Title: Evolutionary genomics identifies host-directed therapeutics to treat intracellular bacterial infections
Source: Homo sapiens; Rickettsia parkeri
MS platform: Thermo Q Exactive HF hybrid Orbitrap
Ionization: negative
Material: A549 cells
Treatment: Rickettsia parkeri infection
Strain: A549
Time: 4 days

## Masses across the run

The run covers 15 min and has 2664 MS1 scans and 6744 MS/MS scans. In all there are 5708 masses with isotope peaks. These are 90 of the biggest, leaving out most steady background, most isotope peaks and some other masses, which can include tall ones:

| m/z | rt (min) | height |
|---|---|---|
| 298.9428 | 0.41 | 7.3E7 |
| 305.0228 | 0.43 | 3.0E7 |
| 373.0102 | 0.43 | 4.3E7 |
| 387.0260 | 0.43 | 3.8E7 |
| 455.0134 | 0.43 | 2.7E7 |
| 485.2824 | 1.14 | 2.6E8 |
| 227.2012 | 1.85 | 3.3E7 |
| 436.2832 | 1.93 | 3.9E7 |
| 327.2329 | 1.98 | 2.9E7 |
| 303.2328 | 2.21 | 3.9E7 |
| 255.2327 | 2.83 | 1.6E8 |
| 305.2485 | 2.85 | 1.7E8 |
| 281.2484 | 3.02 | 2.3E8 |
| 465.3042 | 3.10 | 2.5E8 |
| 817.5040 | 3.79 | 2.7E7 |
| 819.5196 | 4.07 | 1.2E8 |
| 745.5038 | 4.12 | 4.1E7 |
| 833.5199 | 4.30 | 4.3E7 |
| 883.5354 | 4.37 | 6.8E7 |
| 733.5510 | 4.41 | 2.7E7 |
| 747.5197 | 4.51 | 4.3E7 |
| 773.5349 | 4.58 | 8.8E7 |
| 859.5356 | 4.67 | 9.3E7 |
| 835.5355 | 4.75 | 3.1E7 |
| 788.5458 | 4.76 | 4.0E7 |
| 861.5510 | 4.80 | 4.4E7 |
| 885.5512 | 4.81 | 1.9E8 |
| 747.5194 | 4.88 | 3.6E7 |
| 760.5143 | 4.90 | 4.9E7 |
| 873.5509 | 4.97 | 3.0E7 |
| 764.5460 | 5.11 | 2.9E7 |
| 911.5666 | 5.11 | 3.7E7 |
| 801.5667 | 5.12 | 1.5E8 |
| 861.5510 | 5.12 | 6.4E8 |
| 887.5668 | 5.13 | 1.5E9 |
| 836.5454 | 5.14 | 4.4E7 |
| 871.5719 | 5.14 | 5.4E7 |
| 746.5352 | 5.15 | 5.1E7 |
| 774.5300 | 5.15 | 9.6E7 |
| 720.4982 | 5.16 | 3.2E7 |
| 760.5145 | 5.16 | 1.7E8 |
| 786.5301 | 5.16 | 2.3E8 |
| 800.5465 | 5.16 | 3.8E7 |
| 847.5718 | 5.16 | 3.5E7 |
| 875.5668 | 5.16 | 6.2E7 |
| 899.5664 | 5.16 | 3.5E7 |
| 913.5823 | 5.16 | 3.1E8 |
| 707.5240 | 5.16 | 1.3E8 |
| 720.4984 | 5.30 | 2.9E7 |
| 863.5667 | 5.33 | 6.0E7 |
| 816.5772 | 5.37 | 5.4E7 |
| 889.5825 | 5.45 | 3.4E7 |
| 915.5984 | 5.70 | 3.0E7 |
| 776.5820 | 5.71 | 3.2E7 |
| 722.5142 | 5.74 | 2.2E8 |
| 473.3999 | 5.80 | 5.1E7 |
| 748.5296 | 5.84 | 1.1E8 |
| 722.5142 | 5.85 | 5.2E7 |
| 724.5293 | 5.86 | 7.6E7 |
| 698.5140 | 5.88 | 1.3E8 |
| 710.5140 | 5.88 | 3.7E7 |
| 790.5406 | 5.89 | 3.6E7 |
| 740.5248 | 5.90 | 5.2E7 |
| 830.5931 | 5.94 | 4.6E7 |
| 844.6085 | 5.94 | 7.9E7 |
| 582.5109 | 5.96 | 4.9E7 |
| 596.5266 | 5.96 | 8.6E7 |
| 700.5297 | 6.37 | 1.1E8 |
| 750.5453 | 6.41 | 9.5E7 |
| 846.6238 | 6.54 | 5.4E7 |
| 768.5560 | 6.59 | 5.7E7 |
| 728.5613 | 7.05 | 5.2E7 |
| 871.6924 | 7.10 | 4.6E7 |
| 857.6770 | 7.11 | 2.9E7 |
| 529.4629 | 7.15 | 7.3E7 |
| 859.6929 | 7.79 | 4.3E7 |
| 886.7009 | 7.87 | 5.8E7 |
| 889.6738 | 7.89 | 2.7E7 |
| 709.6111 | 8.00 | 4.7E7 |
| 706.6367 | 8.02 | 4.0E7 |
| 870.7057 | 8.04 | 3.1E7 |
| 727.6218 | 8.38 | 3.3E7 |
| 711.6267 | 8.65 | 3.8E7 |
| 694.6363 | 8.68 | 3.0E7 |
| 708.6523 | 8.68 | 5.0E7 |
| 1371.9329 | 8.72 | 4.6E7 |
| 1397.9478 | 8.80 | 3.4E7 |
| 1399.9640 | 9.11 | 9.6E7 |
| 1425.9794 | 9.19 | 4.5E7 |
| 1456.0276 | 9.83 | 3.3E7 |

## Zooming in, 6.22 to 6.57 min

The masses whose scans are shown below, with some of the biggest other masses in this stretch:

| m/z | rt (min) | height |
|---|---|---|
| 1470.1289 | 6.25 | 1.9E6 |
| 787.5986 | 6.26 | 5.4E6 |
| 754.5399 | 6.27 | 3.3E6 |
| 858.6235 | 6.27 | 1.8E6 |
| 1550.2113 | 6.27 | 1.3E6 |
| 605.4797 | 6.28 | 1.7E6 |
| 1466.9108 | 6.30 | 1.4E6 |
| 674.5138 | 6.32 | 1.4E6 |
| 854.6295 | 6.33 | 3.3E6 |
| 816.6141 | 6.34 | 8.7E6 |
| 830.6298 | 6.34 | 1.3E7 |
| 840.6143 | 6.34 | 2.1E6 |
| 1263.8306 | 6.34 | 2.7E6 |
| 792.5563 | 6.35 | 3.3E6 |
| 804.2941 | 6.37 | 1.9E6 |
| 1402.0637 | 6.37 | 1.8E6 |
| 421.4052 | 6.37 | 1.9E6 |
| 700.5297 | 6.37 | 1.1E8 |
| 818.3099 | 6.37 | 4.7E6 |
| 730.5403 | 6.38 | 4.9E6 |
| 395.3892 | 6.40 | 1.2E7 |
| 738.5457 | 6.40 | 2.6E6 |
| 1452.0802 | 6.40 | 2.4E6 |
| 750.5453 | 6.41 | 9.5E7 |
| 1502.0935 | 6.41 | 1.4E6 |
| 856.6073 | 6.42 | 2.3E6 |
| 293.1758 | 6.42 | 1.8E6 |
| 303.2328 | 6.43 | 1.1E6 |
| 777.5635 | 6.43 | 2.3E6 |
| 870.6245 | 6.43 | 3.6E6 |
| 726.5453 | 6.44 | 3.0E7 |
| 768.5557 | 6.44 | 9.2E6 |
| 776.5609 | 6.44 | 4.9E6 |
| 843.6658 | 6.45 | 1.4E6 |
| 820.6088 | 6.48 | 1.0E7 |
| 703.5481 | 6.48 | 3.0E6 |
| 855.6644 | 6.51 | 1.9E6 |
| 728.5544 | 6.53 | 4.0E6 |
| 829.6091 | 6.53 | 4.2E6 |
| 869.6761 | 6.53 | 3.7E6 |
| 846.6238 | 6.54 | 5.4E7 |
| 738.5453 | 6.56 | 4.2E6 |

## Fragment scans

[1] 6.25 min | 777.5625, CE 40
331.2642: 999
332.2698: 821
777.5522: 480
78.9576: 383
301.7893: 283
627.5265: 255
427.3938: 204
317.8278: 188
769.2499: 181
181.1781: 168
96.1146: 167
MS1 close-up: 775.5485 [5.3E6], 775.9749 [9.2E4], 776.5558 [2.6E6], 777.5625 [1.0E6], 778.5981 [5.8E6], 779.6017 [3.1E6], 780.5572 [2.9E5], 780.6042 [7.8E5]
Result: Tentative composition C45H79NO7P-. What was isolated is the M+1 isotope of that ion.

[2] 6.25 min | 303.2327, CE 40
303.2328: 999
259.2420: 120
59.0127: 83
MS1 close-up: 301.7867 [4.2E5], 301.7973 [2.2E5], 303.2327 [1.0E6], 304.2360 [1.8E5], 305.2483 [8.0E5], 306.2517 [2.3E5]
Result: Ion C20H31O2-, likely [M-H]- of C20H32O2; structure open. A better scan would help confirm this.
Peak formulas, by exact mass: 259.2420 = C19H31- | 303.2328 = C20H31O2- precursor

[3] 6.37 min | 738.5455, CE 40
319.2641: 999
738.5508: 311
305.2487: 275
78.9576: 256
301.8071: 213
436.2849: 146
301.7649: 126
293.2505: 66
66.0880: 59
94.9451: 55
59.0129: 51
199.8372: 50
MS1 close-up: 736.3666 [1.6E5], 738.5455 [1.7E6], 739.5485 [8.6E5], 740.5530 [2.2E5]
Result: Tentatively the lipid PC O-34:4 (C42H78NO7P, [M-H]-). A better scan would help confirm this.
Peak formulas, by exact mass: 59.0129 = C2H3O2- | 305.2487 = C20H33O2- | 319.2641 = C21H35O2- | 738.5508 = C42H77NO7P- precursor

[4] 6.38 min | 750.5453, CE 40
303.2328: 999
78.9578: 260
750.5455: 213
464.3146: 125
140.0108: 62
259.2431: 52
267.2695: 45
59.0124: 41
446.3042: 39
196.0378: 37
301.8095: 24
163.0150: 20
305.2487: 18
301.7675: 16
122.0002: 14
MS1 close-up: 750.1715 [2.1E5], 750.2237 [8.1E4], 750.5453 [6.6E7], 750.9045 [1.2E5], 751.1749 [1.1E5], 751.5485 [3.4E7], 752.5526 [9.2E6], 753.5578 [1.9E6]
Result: Composition C43H77NO7P-; not identified further. Class: Glycerophospholipids.
Peak formulas, by exact mass: 140.0108 = C2H7NO4P- | 259.2431 = C19H31- | 267.2695 = C18H35O- | 303.2328 = C20H31O2- | 464.3146 = C23H47NO6P- | 750.5455 = C43H77NO7P- precursor

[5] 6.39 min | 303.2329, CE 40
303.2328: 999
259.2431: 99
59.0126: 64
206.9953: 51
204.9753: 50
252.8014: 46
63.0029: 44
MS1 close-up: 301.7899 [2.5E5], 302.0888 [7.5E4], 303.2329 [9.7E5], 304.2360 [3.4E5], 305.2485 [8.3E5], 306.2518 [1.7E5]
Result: Tentative composition C20H31O2-. May be an in-source fragment.

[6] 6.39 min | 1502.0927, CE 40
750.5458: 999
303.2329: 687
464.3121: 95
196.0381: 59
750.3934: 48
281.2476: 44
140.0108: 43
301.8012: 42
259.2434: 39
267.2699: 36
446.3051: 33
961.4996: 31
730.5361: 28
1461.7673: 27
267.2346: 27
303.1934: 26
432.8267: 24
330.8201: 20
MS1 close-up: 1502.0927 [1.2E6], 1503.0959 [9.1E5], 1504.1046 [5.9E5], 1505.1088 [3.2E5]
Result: Tentative composition C86H155N2O14P2-. This ion alone may not settle the call. Much of the strong signal is not assigned to this ion.

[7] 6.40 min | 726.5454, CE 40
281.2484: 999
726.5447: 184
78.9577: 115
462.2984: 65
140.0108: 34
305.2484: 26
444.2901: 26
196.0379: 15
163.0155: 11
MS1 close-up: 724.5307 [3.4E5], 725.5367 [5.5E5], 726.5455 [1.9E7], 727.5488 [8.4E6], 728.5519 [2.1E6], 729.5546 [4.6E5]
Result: [M-H]- of PE O-36:3, C41H78NO7P.
Peak formulas, by exact mass: 281.2484 = C18H33O2- | 462.2984 = C23H45NO6P- | 726.5447 = C41H77NO7P- precursor

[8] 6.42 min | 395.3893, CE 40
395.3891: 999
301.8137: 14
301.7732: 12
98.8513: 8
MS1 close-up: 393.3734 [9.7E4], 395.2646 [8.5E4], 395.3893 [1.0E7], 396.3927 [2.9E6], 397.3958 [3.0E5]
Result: Tentative composition C26H51O2-. May be an in-source fragment.

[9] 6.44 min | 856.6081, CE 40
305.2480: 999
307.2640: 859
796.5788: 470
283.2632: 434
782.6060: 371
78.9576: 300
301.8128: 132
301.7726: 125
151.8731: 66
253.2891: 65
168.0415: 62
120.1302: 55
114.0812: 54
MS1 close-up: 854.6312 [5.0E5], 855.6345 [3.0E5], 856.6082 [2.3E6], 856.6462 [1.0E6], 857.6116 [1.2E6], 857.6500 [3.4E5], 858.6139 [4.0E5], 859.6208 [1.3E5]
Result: Ion C47H87NO10P-, likely [M+HCOO]- of C46H86NO8P; structure open. Class: Glycerophospholipids.
Peak formulas, by exact mass: 253.2891 = C18H37- | 283.2632 = C18H35O2- | 305.2480 = C20H33O2- | 307.2640 = C20H35O2- | 782.6060 = C45H85NO7P-

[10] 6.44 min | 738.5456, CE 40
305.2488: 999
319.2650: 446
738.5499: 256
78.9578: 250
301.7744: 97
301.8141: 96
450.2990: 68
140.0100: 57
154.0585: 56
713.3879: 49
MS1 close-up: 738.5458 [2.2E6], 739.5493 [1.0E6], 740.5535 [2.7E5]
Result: Ion C42H77NO7P-, likely [M-H]- of C42H78NO7P; structure open. Class: Glycerophospholipids.
Peak formulas, by exact mass: 305.2488 = C20H33O2- | 450.2990 = C22H45NO6P- | 738.5499 = C42H77NO7P- precursor

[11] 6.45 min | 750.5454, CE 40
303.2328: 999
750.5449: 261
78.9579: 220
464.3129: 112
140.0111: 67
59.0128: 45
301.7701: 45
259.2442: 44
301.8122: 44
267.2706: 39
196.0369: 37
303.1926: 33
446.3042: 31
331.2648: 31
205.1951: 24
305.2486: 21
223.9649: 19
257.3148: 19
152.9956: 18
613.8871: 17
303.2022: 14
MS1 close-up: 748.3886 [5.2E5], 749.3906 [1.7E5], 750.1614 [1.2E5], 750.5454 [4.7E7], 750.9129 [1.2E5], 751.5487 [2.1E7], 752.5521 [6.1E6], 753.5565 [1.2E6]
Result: Ion C43H77NO7P-, likely [M-H]- of C43H78NO7P; structure open. Class: Glycerophospholipids.
Peak formulas, by exact mass: 140.0111 = C2H7NO4P- | 303.2328 = C20H31O2- | 464.3129 = C23H47NO6P- | 750.5449 = C43H77NO7P- precursor

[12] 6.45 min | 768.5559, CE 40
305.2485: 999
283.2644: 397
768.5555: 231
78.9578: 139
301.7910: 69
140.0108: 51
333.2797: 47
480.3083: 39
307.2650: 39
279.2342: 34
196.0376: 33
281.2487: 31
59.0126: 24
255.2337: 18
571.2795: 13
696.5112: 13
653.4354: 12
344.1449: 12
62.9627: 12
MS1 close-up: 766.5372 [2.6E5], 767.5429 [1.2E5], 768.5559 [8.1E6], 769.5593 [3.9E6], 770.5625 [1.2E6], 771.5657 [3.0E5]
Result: [M-H]- of PE 18:0_20:3, C43H80NO8P (rule-based lipid annotation).
Peak formulas, by exact mass: 140.0108 = C2H7NO4P- | 283.2644 = C18H35O2- | 305.2485 = C20H33O2- | 333.2797 = C22H37O2- | 768.5555 = C43H79NO8P- precursor

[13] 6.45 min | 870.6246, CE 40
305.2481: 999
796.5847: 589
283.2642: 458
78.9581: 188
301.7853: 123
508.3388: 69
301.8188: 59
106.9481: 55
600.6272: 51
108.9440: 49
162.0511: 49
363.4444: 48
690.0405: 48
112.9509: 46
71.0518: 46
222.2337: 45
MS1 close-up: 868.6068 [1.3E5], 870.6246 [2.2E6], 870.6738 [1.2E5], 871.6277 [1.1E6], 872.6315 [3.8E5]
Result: Comes out with scan 9, and together they fit one molecule, C46H86NO8P, as [M+HCOO]- there and [M+CH3COO]- here. [M+CH3COO]- of PC 18:0_20:3, C46H86NO8P (rule-based lipid annotation). Double-bond positions are not determined.
Peak formulas, by exact mass: 78.9581 = O3P- | 283.2642 = C18H35O2- | 305.2481 = C20H33O2- | 508.3388 = C25H51NO7P- | 796.5847 = C45H83NO8P-

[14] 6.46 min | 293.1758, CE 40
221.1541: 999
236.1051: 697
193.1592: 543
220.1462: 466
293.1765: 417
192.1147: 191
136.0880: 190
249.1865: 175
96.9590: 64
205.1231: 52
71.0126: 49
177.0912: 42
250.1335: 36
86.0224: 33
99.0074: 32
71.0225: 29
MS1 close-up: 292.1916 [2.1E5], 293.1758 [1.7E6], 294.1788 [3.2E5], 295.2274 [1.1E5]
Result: The ion is best explained as C17H25O4-.
Peak formulas, by exact mass: 177.0912 = C11H13O2- | 192.1147 = C12H16O2-• | 193.1592 = C13H21O- | 205.1231 = C13H17O2- | 220.1462 = C14H20O2-• | 221.1541 = C14H21O2- | 236.1051 = C13H16O4-• | 249.1865 = C16H25O2- | 293.1765 = C17H25O4- precursor

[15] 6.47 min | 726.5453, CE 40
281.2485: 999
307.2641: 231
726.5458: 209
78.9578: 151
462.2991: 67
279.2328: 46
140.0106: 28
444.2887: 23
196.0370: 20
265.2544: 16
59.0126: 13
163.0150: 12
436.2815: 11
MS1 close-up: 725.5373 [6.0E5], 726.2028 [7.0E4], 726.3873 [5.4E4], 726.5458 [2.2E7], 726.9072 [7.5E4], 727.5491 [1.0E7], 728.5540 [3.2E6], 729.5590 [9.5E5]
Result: [M-H]- of PE O-36:3, C41H78NO7P.
Peak formulas, by exact mass: 279.2328 = C18H31O2- | 281.2485 = C18H33O2- | 307.2641 = C20H35O2- | 462.2991 = C23H45NO6P- | 726.5458 = C41H77NO7P- precursor

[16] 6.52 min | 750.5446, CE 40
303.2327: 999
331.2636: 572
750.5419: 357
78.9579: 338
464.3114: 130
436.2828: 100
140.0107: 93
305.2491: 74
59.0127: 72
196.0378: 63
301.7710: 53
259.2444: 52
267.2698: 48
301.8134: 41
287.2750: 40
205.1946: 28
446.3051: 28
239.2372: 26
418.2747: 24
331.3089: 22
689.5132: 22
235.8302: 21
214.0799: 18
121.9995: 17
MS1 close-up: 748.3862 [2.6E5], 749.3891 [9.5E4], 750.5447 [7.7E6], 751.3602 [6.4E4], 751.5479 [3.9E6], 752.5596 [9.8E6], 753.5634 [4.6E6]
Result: Ion C43H77NO7P-, likely [M-H]- of C43H78NO7P; structure open. Class: Glycerophospholipids.
Peak formulas, by exact mass: 140.0107 = C2H7NO4P- | 196.0378 = C5H11NO5P- | 267.2698 = C18H35O- | 303.2327 = C20H31O2- | 305.2491 = C20H33O2- | 331.2636 = C22H35O2- | 436.2828 = C21H43NO6P- | 750.5419 = C43H77NO7P- precursor

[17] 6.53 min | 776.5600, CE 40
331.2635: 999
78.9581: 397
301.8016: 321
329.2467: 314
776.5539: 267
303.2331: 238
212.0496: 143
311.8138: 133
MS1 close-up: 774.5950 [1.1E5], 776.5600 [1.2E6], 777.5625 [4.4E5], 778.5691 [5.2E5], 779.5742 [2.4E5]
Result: Ion C45H79NO7P-, likely [M-H]- of C45H80NO7P; structure open. Class: Glycerophospholipids.
Peak formulas, by exact mass: 78.9581 = O3P- | 303.2331 = C20H31O2- | 331.2635 = C22H35O2- | 776.5539 = C45H79NO7P- precursor

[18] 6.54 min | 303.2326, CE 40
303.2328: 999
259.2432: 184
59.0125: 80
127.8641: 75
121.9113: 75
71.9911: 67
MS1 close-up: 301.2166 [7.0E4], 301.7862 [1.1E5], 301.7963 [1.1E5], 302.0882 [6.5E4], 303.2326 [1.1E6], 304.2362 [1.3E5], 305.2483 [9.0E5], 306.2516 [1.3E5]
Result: Composition C20H31O2-; not identified further. A better scan would help confirm this.

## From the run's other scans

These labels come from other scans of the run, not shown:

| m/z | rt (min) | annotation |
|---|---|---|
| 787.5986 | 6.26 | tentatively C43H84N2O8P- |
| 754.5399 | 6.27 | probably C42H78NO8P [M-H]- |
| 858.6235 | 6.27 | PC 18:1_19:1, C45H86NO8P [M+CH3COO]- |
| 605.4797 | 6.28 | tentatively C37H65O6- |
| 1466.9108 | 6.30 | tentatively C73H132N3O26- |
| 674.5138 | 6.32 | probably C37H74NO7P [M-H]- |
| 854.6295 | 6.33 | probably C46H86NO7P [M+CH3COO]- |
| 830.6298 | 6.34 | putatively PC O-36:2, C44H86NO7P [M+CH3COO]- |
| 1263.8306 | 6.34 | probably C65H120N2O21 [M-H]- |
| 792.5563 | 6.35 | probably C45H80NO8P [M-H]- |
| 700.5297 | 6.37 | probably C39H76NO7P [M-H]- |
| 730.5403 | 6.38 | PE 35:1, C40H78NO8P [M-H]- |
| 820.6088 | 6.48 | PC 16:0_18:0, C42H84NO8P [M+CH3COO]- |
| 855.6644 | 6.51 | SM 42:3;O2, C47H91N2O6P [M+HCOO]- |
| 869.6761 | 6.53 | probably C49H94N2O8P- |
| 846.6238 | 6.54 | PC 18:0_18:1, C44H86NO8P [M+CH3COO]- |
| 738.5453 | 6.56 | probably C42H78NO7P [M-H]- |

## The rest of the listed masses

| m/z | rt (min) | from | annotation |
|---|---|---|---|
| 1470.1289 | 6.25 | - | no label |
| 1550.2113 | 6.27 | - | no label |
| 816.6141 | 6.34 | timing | probably [M+HCOO]- of the molecule that gives 830.6298 (putatively PC O-36:2) |
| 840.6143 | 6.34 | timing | probably [M+HCOO]- of the molecule that gives 854.6295 (C46H86NO7P) |
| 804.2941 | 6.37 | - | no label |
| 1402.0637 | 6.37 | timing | probably [2M-H]- of the molecule that gives 700.5297 (C39H76NO7P) |
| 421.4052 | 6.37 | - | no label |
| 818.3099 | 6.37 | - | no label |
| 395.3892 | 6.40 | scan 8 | tentatively C26H51O2- |
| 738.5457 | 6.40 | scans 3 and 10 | tentatively PC O-34:4, C42H78NO7P [M-H]- |
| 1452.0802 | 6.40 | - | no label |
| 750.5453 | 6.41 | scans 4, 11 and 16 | probably C43H78NO7P [M-H]- |
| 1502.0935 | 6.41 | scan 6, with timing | probably [2M-H]- of the molecule that gives 750.5453 (C43H78NO7P) |
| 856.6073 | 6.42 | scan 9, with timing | probably [M+HCOO]- of the molecule that gives 870.6245 (PC 18:0_20:3) |
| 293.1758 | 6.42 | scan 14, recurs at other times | C17H25O4- (perhaps background, or a peak's tail) |
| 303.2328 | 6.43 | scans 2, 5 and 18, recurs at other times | probably C20H32O2 [M-H]- (perhaps background, or a peak's tail) |
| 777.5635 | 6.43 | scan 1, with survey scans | probably an isotope peak of 776.5609 |
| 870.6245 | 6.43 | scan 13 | PC 18:0_20:3, C46H86NO8P [M+CH3COO]- |
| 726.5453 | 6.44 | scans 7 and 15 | PE O-36:3, C41H78NO7P [M-H]- |
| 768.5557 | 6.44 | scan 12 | PE 18:0_20:3, C43H80NO8P [M-H]- |
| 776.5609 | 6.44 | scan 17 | probably C45H80NO7P [M-H]- |
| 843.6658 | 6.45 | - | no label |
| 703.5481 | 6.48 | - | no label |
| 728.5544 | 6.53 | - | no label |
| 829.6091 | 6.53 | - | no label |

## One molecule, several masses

- At 6.33 min, 2 masses probably come from one molecule, C46H86NO7P: 854.6295 [M+CH3COO]- and 840.6143 [M+HCOO]-.
- At 6.34 min, 2 masses probably come from one molecule, putatively PC O-36:2 (C44H86NO7P): 830.6298 [M+CH3COO]- and 816.6141 [M+HCOO]-.
- At 6.37 min, 2 masses probably come from one molecule, C39H76NO7P: 700.5297 [M-H]- and 1402.0637 [2M-H]-.
- At 6.41 min, 2 masses probably come from one molecule, C43H78NO7P: 750.5453 [M-H]- and 1502.0935 [2M-H]-.
- At 6.43 min, 2 masses probably come from one molecule, PC 18:0_20:3 (C46H86NO8P): 870.6245 [M+CH3COO]- and 856.6073 [M+HCOO]-.